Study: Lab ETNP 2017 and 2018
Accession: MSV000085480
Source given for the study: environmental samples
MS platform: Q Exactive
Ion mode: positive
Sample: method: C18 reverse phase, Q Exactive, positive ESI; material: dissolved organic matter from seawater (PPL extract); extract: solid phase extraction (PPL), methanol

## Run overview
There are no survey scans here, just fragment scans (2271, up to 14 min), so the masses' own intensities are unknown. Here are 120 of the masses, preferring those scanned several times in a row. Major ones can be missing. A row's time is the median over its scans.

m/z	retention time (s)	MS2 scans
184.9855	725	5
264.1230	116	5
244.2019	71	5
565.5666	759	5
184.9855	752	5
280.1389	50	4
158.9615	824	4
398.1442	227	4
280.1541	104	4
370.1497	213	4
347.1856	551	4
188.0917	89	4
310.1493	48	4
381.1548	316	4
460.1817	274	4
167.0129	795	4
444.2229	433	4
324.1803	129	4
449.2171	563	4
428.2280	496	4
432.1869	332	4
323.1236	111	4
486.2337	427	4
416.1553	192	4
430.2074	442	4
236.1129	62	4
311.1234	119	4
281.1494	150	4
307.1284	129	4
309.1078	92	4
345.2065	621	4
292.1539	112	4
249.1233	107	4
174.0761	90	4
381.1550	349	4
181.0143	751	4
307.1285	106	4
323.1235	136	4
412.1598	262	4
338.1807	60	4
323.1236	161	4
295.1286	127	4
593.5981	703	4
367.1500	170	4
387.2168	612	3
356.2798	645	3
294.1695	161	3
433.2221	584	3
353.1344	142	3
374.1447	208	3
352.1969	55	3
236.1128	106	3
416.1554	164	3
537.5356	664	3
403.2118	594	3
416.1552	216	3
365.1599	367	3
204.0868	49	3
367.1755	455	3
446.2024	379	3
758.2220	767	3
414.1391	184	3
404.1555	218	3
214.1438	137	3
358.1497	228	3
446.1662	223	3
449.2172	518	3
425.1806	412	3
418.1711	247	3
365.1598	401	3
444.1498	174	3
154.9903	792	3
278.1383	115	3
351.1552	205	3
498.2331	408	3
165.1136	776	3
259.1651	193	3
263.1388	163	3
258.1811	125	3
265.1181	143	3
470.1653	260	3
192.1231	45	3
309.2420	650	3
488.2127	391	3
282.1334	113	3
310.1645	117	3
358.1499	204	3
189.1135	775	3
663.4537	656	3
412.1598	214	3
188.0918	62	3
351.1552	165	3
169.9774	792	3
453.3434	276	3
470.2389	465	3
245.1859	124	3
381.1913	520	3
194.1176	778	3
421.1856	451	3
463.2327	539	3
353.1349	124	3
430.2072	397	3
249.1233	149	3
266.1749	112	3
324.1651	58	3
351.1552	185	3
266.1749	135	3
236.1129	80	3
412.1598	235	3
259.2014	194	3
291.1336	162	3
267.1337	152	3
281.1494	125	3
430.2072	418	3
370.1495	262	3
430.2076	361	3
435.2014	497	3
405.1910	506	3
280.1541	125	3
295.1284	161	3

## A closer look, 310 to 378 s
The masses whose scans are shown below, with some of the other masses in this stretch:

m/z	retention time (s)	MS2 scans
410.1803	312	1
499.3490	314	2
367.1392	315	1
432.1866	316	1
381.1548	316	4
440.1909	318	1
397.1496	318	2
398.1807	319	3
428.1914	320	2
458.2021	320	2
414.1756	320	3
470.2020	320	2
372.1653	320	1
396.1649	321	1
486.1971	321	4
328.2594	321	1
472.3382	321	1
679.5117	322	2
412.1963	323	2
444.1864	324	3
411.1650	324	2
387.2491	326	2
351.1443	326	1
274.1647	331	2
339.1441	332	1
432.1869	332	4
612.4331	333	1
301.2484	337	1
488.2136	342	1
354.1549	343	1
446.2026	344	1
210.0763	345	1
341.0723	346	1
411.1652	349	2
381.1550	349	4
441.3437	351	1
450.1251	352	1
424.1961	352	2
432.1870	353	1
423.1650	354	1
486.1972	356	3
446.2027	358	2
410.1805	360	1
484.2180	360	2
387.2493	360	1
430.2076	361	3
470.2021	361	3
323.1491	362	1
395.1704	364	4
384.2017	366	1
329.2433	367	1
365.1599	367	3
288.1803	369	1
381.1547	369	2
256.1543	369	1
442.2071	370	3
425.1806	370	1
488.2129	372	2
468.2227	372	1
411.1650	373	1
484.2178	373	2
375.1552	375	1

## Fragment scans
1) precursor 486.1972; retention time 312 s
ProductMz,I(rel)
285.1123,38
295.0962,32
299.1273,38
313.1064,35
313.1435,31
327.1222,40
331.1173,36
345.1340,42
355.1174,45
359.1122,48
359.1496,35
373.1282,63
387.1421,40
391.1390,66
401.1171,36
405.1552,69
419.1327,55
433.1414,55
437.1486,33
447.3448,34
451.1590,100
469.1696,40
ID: Ion C22H32NO11+, likely [M+NH4]+ of C22H28O11; structure open. (p = 0.94).
Assigned peaks: 469.1696: C22H29O11+ (NH3 lost) | 451.1590: C22H27O10+ (H2O + NH3 lost) | 419.1327: C21H23O9+ | 405.1552: C21H25O8+ | 391.1390: C20H23O8+ | 387.1421: C21H23O7+ | 373.1282: C20H21O7+ | 359.1496: C20H23O6+ | 359.1122: C19H19O7+ | 355.1174: C20H19O6+ | 345.1340: C19H21O6+ | 327.1222: C19H19O5+ | 313.1435: C19H21O4+

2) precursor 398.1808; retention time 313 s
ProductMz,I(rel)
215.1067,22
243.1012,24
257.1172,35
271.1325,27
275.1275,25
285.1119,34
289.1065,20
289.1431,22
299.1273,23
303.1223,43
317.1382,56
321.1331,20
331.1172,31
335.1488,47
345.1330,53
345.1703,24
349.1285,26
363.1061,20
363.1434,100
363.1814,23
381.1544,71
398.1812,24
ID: Ion C19H28NO8+, likely [M+NH4]+ of C19H24O8; structure open. (p = 0.99).
Assigned peaks: 398.1812: C19H28NO8+ precursor | 381.1544: C19H25O8+ (NH3 lost) | 363.1434: C19H23O7+ (H2O + NH3 lost) | 349.1285: C18H21O7+ | 345.1330: C19H21O6+ (2 H2O + NH3 lost) | 335.1488: C18H23O6+ (CH5NO2 lost) | 331.1172: C18H19O6+ | 321.1331: C17H21O6+ (C2H7NO2 lost) | 317.1382: C18H21O5+ | 303.1223: C17H19O5+ | 299.1273: C18H19O4+ | 289.1431: C17H21O4+ | 289.1065: C16H17O5+ | 285.1119: C17H17O4+ | 275.1275: C16H19O4+ | 271.1325: C17H19O3+ | 257.1172: C16H17O3+ | 215.1067: C14H15O2+

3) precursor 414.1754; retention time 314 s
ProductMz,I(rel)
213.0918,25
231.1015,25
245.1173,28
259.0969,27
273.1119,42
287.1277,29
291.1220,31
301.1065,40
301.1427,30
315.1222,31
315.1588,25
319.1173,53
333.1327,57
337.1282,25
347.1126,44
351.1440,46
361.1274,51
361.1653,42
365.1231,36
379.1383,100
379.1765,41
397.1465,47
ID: Ion C19H28NO9+, likely [M+NH4]+ of C19H24O9; structure open. (p = 0.99).
Assigned peaks: 379.1383: C19H23O8+ (H2O + NH3 lost) | 365.1231: C18H21O8+ | 361.1274: C19H21O7+ (2 H2O + NH3 lost) | 351.1440: C18H23O7+ (CH5NO2 lost) | 347.1126: C18H19O7+ | 337.1282: C17H21O7+ (C2H7NO2 lost) | 333.1327: C18H21O6+ | 319.1173: C17H19O6+ | 315.1222: C18H19O5+ | 301.1427: C18H21O4+ | 301.1065: C17H17O5+ | 291.1220: C16H19O5+ | 287.1277: C17H19O4+ | 273.1119: C16H17O4+ | 245.1173: C15H17O3+ | 231.1015: C14H15O3+ | 213.0918: C14H13O2+

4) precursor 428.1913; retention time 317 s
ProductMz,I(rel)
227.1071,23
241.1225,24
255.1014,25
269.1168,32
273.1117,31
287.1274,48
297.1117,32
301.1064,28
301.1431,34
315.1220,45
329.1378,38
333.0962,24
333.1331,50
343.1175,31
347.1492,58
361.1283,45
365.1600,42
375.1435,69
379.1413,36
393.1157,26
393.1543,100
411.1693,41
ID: Ion C20H30NO9+, likely [M+NH4]+ of C20H26O9; structure open. (p = 0.98).
Assigned peaks: 393.1543: C20H25O8+ (H2O + NH3 lost) | 375.1435: C20H23O7+ (2 H2O + NH3 lost) | 365.1600: C19H25O7+ (CH5NO2 lost) | 361.1283: C19H21O7+ | 347.1492: C19H23O6+ | 343.1175: C19H19O6+ | 333.1331: C18H21O6+ | 333.0962: C17H17O7+ | 329.1378: C19H21O5+ | 315.1220: C18H19O5+ | 301.1431: C18H21O4+ | 301.1064: C17H17O5+ | 297.1117: C18H17O4+ | 287.1274: C17H19O4+ | 269.1168: C17H17O3+ | 227.1071: C15H15O2+

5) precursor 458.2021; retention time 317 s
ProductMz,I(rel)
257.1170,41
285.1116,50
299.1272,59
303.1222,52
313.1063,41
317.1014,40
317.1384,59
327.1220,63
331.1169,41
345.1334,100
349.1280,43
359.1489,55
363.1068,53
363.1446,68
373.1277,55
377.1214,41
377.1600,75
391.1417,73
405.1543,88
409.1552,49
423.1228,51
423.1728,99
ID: Ion formula C21H32NO10+; adduct and structure open. (p = 0.99).
Assigned peaks: 405.1543: C21H25O8+ (2 H2O + NH3 lost) | 377.1600: C20H25O7+ | 377.1214: C19H21O8+ | 373.1277: C20H21O7+ | 363.1446: C19H23O7+ | 363.1068: C18H19O8+ | 359.1489: C20H23O6+ | 349.1280: C18H21O7+ | 345.1334: C19H21O6+ | 331.1169: C18H19O6+ | 327.1220: C19H19O5+ | 317.1384: C18H21O5+ | 313.1063: C18H17O5+ | 299.1272: C18H19O4+

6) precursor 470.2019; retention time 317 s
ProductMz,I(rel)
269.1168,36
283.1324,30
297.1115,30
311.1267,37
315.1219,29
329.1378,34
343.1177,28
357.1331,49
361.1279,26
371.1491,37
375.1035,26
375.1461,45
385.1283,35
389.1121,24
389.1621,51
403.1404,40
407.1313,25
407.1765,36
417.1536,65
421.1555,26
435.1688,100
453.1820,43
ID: Ion C22H32NO10+, likely [M+NH4]+ of C22H28O10; structure open.

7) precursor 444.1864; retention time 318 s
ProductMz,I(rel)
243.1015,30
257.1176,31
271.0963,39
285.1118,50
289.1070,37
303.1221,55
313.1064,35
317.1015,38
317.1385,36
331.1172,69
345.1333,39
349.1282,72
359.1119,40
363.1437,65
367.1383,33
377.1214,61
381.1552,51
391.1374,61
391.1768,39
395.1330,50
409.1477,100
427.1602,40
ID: Ion formula C20H30NO10+; adduct and structure open. (p = 1.00).
Assigned peaks: 427.1602: C20H27O10+ (NH3 lost) | 409.1477: C20H25O9+ (H2O + NH3 lost) | 395.1330: C19H23O9+ | 391.1374: C20H23O8+ (2 H2O + NH3 lost) | 381.1552: C19H25O8+ (CH5NO2 lost) | 377.1214: C19H21O8+ | 367.1383: C18H23O8+ (C2H7NO2 lost) | 363.1437: C19H23O7+ | 359.1119: C19H19O7+ | 349.1282: C18H21O7+ | 345.1333: C19H21O6+ | 331.1172: C18H19O6+ | 317.1385: C18H21O5+ | 317.1015: C17H17O6+ | 313.1064: C18H17O5+ | 303.1221: C17H19O5+ | 285.1118: C17H17O4+ | 243.1015: C15H15O3+

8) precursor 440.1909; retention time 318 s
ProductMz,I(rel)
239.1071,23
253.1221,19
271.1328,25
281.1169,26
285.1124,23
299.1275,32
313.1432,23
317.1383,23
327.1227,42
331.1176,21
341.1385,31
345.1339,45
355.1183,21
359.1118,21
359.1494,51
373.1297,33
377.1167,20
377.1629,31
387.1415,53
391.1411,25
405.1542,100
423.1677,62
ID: Ion C21H30NO9+, likely [M+NH4]+ of C21H26O9; structure open. (p = 0.93).
Assigned peaks: 405.1542: C21H25O8+ (H2O + NH3 lost) | 373.1297: C20H21O7+ | 359.1494: C20H23O6+ | 359.1118: C19H19O7+ | 355.1183: C20H19O6+ | 345.1339: C19H21O6+ | 341.1385: C20H21O5+ | 331.1176: C18H19O6+ | 327.1227: C19H19O5+ | 317.1383: C18H21O5+ | 313.1432: C19H21O4+ | 299.1275: C18H19O4+ | 281.1169: C18H17O3+ | 271.1328: C17H19O3+ | 239.1071: C16H15O2+

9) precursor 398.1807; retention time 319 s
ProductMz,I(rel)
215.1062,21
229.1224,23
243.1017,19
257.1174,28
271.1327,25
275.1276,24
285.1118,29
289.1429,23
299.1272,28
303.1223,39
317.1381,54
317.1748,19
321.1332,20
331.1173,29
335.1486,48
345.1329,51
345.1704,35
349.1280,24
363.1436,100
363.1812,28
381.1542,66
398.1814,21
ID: Ion C19H28NO8+, likely [M+NH4]+ of C19H24O8; structure open. (p = 0.97).
Assigned peaks: 398.1814: C19H28NO8+ precursor | 381.1542: C19H25O8+ (NH3 lost) | 363.1436: C19H23O7+ (H2O + NH3 lost) | 349.1280: C18H21O7+ | 345.1329: C19H21O6+ (2 H2O + NH3 lost) | 335.1486: C18H23O6+ (CH5NO2 lost) | 331.1173: C18H19O6+ | 321.1332: C17H21O6+ (C2H7NO2 lost) | 317.1381: C18H21O5+ | 303.1223: C17H19O5+ | 299.1272: C18H19O4+ | 289.1429: C17H21O4+ | 285.1118: C17H17O4+ | 275.1276: C16H19O4+ | 271.1327: C17H19O3+ | 257.1174: C16H17O3+ | 229.1224: C15H17O2+ | 215.1062: C14H15O2+

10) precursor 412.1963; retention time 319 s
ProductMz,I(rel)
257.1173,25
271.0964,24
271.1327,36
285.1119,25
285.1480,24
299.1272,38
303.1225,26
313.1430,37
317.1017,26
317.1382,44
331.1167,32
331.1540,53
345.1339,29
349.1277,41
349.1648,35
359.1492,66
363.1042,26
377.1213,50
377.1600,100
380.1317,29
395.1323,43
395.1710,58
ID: Ion C20H30NO8+, likely [M+NH4]+ of C20H26O8; structure open. (p = 0.99).
Assigned peaks: 395.1710: C20H27O8+ (NH3 lost) | 377.1600: C20H25O7+ (H2O + NH3 lost) | 359.1492: C20H23O6+ (2 H2O + NH3 lost) | 349.1648: C19H25O6+ (CH5NO2 lost) | 349.1277: C18H21O7+ | 345.1339: C19H21O6+ | 331.1540: C19H23O5+ | 331.1167: C18H19O6+ | 317.1382: C18H21O5+ | 317.1017: C17H17O6+ | 313.1430: C19H21O4+ | 303.1225: C17H19O5+ | 299.1272: C18H19O4+ | 285.1480: C18H21O3+ | 285.1119: C17H17O4+ | 271.1327: C17H19O3+

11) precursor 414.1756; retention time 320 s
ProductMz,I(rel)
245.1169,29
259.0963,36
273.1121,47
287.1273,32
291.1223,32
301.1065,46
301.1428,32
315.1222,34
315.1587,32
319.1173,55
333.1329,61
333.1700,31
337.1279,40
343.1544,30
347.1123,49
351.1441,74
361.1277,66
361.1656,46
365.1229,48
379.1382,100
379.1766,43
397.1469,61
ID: Ion C19H28NO9+, likely [M+NH4]+ of C19H24O9; structure open. (p = 0.95).
Assigned peaks: 379.1382: C19H23O8+ (H2O + NH3 lost) | 365.1229: C18H21O8+ | 361.1277: C19H21O7+ (2 H2O + NH3 lost) | 351.1441: C18H23O7+ (CH5NO2 lost) | 347.1123: C18H19O7+ | 337.1279: C17H21O7+ (C2H7NO2 lost) | 333.1329: C18H21O6+ | 319.1173: C17H19O6+ | 315.1222: C18H19O5+ | 301.1428: C18H21O4+ | 301.1065: C17H17O5+ | 291.1223: C16H19O5+ | 287.1273: C17H19O4+ | 273.1121: C16H17O4+ | 245.1169: C15H17O3+

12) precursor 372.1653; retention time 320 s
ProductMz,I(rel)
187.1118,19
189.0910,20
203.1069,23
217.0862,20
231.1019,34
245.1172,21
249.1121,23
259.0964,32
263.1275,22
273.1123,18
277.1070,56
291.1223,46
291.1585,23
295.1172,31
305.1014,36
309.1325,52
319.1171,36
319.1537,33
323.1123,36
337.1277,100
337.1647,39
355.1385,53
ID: Ion C17H26NO8+, likely [M+NH4]+ of C17H22O8; structure open. (p = 0.99).
Assigned peaks: 355.1385: C17H23O8+ (NH3 lost) | 337.1277: C17H21O7+ (H2O + NH3 lost) | 323.1123: C16H19O7+ | 319.1171: C17H19O6+ (2 H2O + NH3 lost) | 309.1325: C16H21O6+ (CH5NO2 lost) | 305.1014: C16H17O6+ | 295.1172: C15H19O6+ (C2H7NO2 lost) | 291.1223: C16H19O5+ | 277.1070: C15H17O5+ | 273.1123: C16H17O4+ | 263.1275: C15H19O4+ | 259.0964: C15H15O4+ | 249.1121: C14H17O4+ | 245.1172: C15H17O3+ | 231.1019: C14H15O3+ | 203.1069: C13H15O2+ | 189.0910: C12H13O2+ | 187.1118: C13H15O+

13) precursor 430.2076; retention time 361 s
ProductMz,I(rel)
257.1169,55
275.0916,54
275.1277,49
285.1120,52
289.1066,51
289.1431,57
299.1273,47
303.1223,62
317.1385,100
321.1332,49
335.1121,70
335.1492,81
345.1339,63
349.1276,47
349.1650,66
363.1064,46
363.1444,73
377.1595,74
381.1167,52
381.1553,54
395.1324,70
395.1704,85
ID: Reads as metal adduct ion. (p = 0.64)

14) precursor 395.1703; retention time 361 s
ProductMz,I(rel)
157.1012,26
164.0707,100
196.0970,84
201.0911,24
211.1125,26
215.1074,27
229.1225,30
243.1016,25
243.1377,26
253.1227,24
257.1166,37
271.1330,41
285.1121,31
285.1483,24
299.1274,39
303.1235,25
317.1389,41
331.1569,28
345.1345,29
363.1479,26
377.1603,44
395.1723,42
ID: Ion C20H27O8+, likely [M+H]+ of C20H26O8; structure open. (p = 0.98).
Assigned peaks: 395.1723: C20H27O8+ precursor | 377.1603: C20H25O7+ (H2O lost) | 345.1345: C19H21O6+ | 317.1389: C18H21O5+ (C2H6O3 lost) | 303.1235: C17H19O5+ (C3H8O3 lost) | 299.1274: C18H19O4+ | 285.1483: C18H21O3+ | 285.1121: C17H17O4+ | 271.1330: C17H19O3+ | 257.1166: C16H17O3+ | 253.1227: C17H17O2+ | 243.1377: C16H19O2+ | 243.1016: C15H15O3+ | 229.1225: C15H17O2+ | 215.1074: C14H15O2+ | 211.1125: C15H15O+ | 201.0911: C13H13O2+ | 157.1012: C12H13+

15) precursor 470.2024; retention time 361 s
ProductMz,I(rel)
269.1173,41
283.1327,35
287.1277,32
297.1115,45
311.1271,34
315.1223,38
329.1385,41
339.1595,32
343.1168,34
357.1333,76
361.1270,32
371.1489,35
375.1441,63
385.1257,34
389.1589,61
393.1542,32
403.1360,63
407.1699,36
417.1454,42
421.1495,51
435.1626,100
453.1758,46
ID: Ion formula C22H32NO10+; adduct and structure open. (p = 1.00).
Assigned peaks: 453.1758: C22H29O10+ (NH3 lost) | 421.1495: C21H25O9+ | 407.1699: C21H27O8+ (CH5NO2 lost) | 393.1542: C20H25O8+ (C2H7NO2 lost) | 389.1589: C21H25O7+ | 375.1441: C20H23O7+ | 371.1489: C21H23O6+ | 361.1270: C19H21O7+ | 357.1333: C20H21O6+ | 343.1168: C19H19O6+ | 339.1595: C21H23O4+ | 329.1385: C19H21O5+ | 311.1271: C19H19O4+ | 287.1277: C17H19O4+

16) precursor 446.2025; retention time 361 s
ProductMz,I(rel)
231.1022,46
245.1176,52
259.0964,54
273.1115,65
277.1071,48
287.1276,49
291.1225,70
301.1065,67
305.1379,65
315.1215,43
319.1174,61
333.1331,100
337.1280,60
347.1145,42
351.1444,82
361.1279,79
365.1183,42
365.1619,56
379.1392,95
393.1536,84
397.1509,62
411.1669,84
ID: Ion C20H32NO10+, likely [M+NH4]+ of C20H28O10; structure open. (p = 0.89).
Assigned peaks: 411.1669: C20H27O9+ (H2O + NH3 lost) | 397.1509: C19H25O9+ | 393.1536: C20H25O8+ (2 H2O + NH3 lost) | 379.1392: C19H23O8+ | 361.1279: C19H21O7+ | 351.1444: C18H23O7+ | 337.1280: C17H21O7+ | 333.1331: C18H21O6+ | 319.1174: C17H19O6+ | 315.1215: C18H19O5+ | 305.1379: C17H21O5+ | 301.1065: C17H17O5+ | 287.1276: C17H19O4+ | 245.1176: C15H17O3+ | 231.1022: C14H15O3+

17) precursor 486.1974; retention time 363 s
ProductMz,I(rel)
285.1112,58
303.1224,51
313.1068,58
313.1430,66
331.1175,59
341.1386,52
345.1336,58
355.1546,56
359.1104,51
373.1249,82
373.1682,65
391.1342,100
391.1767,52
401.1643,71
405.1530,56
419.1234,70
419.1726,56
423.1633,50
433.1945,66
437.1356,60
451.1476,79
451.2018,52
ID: Ion formula C22H32NO11+; adduct and structure open.

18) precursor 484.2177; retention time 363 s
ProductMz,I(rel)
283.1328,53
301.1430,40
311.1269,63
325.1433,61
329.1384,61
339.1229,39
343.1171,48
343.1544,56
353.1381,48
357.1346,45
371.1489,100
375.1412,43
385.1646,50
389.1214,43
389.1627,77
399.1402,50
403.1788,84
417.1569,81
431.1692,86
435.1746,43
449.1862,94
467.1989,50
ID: Ion C23H34NO10+, likely [M+NH4]+ of C23H30O10; structure open.

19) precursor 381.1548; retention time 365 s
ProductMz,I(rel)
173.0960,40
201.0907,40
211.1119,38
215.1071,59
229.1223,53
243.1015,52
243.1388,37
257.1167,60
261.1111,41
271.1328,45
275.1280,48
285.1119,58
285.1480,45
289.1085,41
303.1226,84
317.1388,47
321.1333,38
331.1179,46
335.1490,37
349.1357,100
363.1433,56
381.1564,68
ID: Ion C19H25O8+, likely [M+H]+ of C19H24O8; structure open. (p = 0.91).
Assigned peaks: 381.1564: C19H25O8+ precursor | 363.1433: C19H23O7+ (H2O lost) | 335.1490: C18H23O6+ (CH2O2 lost) | 331.1179: C18H19O6+ | 321.1333: C17H21O6+ (C2H4O2 lost) | 317.1388: C18H21O5+ (CH2O2 + H2O lost) | 303.1226: C17H19O5+ (C2H6O3 lost) | 289.1085: C16H17O5+ (C3H8O3 lost) | 285.1480: C18H21O3+ (CH4O5 lost) | 285.1119: C17H17O4+ | 275.1280: C16H19O4+ | 271.1328: C17H19O3+ | 261.1111: C15H17O4+ | 257.1167: C16H17O3+ | 243.1388: C16H19O2+ | 243.1015: C15H15O3+ | 229.1223: C15H17O2+ | 215.1071: C14H15O2+ | 211.1119: C15H15O+ | 201.0907: C13H13O2+ | 173.0960: C12H13O+

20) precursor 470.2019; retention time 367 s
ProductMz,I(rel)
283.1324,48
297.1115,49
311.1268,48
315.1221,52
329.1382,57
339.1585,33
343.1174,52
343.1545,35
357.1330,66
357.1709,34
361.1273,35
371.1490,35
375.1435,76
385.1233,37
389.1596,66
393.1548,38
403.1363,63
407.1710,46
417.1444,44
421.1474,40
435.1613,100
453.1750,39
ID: Ion C22H32NO10+, likely [M+NH4]+ of C22H28O10; structure open. (p = 0.96).
Assigned peaks: 453.1750: C22H29O10+ (NH3 lost) | 421.1474: C21H25O9+ | 407.1710: C21H27O8+ (CH5NO2 lost) | 393.1548: C20H25O8+ (C2H7NO2 lost) | 389.1596: C21H25O7+ | 375.1435: C20H23O7+ | 371.1490: C21H23O6+ | 361.1273: C19H21O7+ | 357.1709: C21H25O5+ | 357.1330: C20H21O6+ | 343.1545: C20H23O5+ | 343.1174: C19H19O6+ | 339.1585: C21H23O4+ | 329.1382: C19H21O5+ | 311.1268: C19H19O4+

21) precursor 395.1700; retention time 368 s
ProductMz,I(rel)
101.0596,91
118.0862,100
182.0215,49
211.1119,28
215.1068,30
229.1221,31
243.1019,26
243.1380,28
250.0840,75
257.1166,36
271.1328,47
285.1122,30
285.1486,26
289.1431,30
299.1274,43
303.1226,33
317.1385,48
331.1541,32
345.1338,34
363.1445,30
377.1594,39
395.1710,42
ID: Ion C20H27O8+, likely [M+H]+ of C20H26O8; structure open. This scan alone may not settle the call. (p = 0.92).
Assigned peaks: 395.1710: C20H27O8+ precursor | 377.1594: C20H25O7+ (H2O lost) | 363.1445: C19H23O7+ (CH4O lost) | 345.1338: C19H21O6+ | 331.1541: C19H23O5+ (CH2O2 + H2O lost) | 317.1385: C18H21O5+ (C2H6O3 lost) | 303.1226: C17H19O5+ (C3H8O3 lost) | 299.1274: C18H19O4+ | 289.1431: C17H21O4+ | 285.1486: C18H21O3+ | 285.1122: C17H17O4+ | 271.1328: C17H19O3+ | 257.1166: C16H17O3+ | 250.0840: C13H14O5+• | 243.1380: C16H19O2+ | 243.1019: C15H15O3+ | 229.1221: C15H17O2+ | 215.1068: C14H15O2+ | 211.1119: C15H15O+ | 182.0215: C8H6O5+• | 101.0596: C5H9O2+

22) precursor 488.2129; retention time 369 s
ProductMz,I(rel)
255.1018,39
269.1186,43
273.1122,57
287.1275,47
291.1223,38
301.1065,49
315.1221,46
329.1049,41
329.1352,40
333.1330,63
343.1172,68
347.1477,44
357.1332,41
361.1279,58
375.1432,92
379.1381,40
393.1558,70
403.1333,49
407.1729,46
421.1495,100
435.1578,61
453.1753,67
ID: Ion C22H34NO11+, likely [M+NH4]+ of C22H30O11; structure open. (p = 0.74).
Assigned peaks: 453.1753: C22H29O10+ (H2O + NH3 lost) | 421.1495: C21H25O9+ | 393.1558: C20H25O8+ | 379.1381: C19H23O8+ | 375.1432: C20H23O7+ | 361.1279: C19H21O7+ | 357.1332: C20H21O6+ | 347.1477: C19H23O6+ | 343.1172: C19H19O6+ | 291.1223: C16H19O5+ | 255.1018: C16H15O3+

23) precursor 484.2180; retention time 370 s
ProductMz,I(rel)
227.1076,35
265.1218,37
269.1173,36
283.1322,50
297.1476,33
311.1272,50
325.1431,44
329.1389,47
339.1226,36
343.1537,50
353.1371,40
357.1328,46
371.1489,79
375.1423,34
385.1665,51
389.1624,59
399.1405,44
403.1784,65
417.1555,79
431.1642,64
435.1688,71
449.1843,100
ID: Ion C23H34NO10+, likely [M+NH4]+ of C23H30O10; structure open.

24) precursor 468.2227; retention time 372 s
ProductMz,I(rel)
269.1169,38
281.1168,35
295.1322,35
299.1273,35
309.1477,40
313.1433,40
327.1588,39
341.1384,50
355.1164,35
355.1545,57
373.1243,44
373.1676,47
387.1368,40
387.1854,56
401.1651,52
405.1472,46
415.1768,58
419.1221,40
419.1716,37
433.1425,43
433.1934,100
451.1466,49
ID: Ion C23H34NO9+, likely [M+NH4]+ of C23H30O9; structure open.

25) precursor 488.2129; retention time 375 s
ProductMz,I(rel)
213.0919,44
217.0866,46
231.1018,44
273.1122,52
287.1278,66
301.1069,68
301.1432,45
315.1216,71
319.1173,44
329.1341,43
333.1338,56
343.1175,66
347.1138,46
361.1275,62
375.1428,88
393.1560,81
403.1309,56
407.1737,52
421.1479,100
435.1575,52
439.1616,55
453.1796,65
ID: Ion C22H34NO11+, likely [M+NH4]+ of C22H30O11; structure open. (p = 0.75).
Assigned peaks: 439.1616: C21H27O10+ | 421.1479: C21H25O9+ | 393.1560: C20H25O8+ | 375.1428: C20H23O7+ | 361.1275: C19H21O7+ | 343.1175: C19H19O6+ | 231.1018: C14H15O3+ | 217.0866: C13H13O3+ | 213.0919: C14H13O2+

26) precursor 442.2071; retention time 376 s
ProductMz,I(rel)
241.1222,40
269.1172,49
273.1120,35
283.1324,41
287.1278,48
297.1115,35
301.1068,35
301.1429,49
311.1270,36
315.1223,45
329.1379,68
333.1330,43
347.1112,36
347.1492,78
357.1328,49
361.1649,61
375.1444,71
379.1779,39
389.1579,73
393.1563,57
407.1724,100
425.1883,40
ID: Ion C21H32NO9+, likely [M+NH4]+ of C21H28O9; structure open. (p = 0.98).
Assigned peaks: 393.1563: C20H25O8+ | 389.1579: C21H25O7+ (2 H2O + NH3 lost) | 375.1444: C20H23O7+ | 361.1649: C20H25O6+ | 357.1328: C20H21O6+ | 347.1492: C19H23O6+ | 347.1112: C18H19O7+ | 333.1330: C18H21O6+ | 329.1379: C19H21O5+ | 315.1223: C18H19O5+ | 311.1270: C19H19O4+ | 301.1429: C18H21O4+ | 297.1115: C18H17O4+ | 283.1324: C18H19O3+ | 241.1222: C16H17O2+

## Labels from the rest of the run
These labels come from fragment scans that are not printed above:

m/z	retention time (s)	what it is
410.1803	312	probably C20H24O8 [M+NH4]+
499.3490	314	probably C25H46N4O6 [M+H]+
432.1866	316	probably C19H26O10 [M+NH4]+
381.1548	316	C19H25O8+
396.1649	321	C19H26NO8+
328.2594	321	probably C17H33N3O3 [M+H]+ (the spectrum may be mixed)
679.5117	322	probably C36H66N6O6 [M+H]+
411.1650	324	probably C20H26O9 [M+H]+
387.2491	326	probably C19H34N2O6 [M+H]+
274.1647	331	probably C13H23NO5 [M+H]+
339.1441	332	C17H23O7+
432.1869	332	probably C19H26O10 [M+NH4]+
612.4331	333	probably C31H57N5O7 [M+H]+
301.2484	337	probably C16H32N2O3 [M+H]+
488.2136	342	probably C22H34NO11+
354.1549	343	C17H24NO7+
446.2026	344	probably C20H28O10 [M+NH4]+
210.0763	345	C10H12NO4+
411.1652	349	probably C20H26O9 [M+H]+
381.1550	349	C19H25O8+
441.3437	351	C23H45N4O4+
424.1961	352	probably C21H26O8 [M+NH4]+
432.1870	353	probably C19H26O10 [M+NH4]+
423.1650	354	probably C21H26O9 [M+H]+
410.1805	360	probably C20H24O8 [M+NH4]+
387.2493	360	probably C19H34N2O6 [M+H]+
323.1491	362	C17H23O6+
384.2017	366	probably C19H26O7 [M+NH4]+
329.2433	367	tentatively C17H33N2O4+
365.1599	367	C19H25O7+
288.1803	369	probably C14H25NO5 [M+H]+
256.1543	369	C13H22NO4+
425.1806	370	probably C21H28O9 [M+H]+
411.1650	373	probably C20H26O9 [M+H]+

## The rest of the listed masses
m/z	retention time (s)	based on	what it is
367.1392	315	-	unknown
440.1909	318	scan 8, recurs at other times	probably C21H26O9 [M+NH4]+ (perhaps background, or a peak's tail)
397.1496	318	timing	probably [M+H-H2O]+ of the molecule that gives 432.1866 (C19H26O10)
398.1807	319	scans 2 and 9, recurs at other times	probably C19H24O8 [M+NH4]+ (perhaps background, or a peak's tail)
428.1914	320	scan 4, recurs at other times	probably C20H26O9 [M+NH4]+ (perhaps background, or a peak's tail)
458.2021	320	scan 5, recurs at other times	C21H32NO10+ (perhaps background, or a peak's tail)
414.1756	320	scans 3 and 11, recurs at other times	probably C19H24O9 [M+NH4]+ (perhaps background, or a peak's tail)
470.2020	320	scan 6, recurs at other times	probably C22H28O10 [M+NH4]+ (perhaps background, or a peak's tail)
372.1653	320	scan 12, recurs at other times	probably C17H22O8 [M+NH4]+ (perhaps background, or a peak's tail)
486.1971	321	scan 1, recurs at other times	probably C22H28O11 [M+NH4]+ (perhaps background, or a peak's tail)
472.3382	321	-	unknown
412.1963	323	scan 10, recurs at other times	probably C20H26O8 [M+NH4]+ (perhaps background, or a peak's tail)
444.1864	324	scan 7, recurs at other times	C20H30NO10+ (perhaps background, or a peak's tail)
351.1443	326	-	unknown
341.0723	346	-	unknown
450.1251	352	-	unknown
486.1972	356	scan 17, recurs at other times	probably C22H32NO11+ (perhaps background, or a peak's tail)
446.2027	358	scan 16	probably C20H28O10 [M+NH4]+
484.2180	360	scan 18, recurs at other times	probably C23H30O10 [M+NH4]+ (perhaps background, or a peak's tail)
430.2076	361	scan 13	probably a metal adduct ion
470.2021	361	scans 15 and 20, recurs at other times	probably C22H28O10 [M+NH4]+ (perhaps background, or a peak's tail)
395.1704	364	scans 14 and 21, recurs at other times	probably C20H26O8 [M+H]+ (perhaps background, or a peak's tail)
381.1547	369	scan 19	probably C19H24O8 [M+H]+
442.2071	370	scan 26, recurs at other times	probably C21H28O9 [M+NH4]+ (perhaps background, or a peak's tail)
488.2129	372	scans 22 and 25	probably C22H30O11 [M+NH4]+
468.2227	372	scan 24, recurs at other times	probably C23H30O9 [M+NH4]+ (perhaps background, or a peak's tail)
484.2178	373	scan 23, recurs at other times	probably C23H30O10 [M+NH4]+ (perhaps background, or a peak's tail)
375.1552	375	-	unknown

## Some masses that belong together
- At 316 s, 2 masses probably come from one molecule, C19H26O10: 432.1866 [M+NH4]+ and 397.1496 [M+H-H2O]+.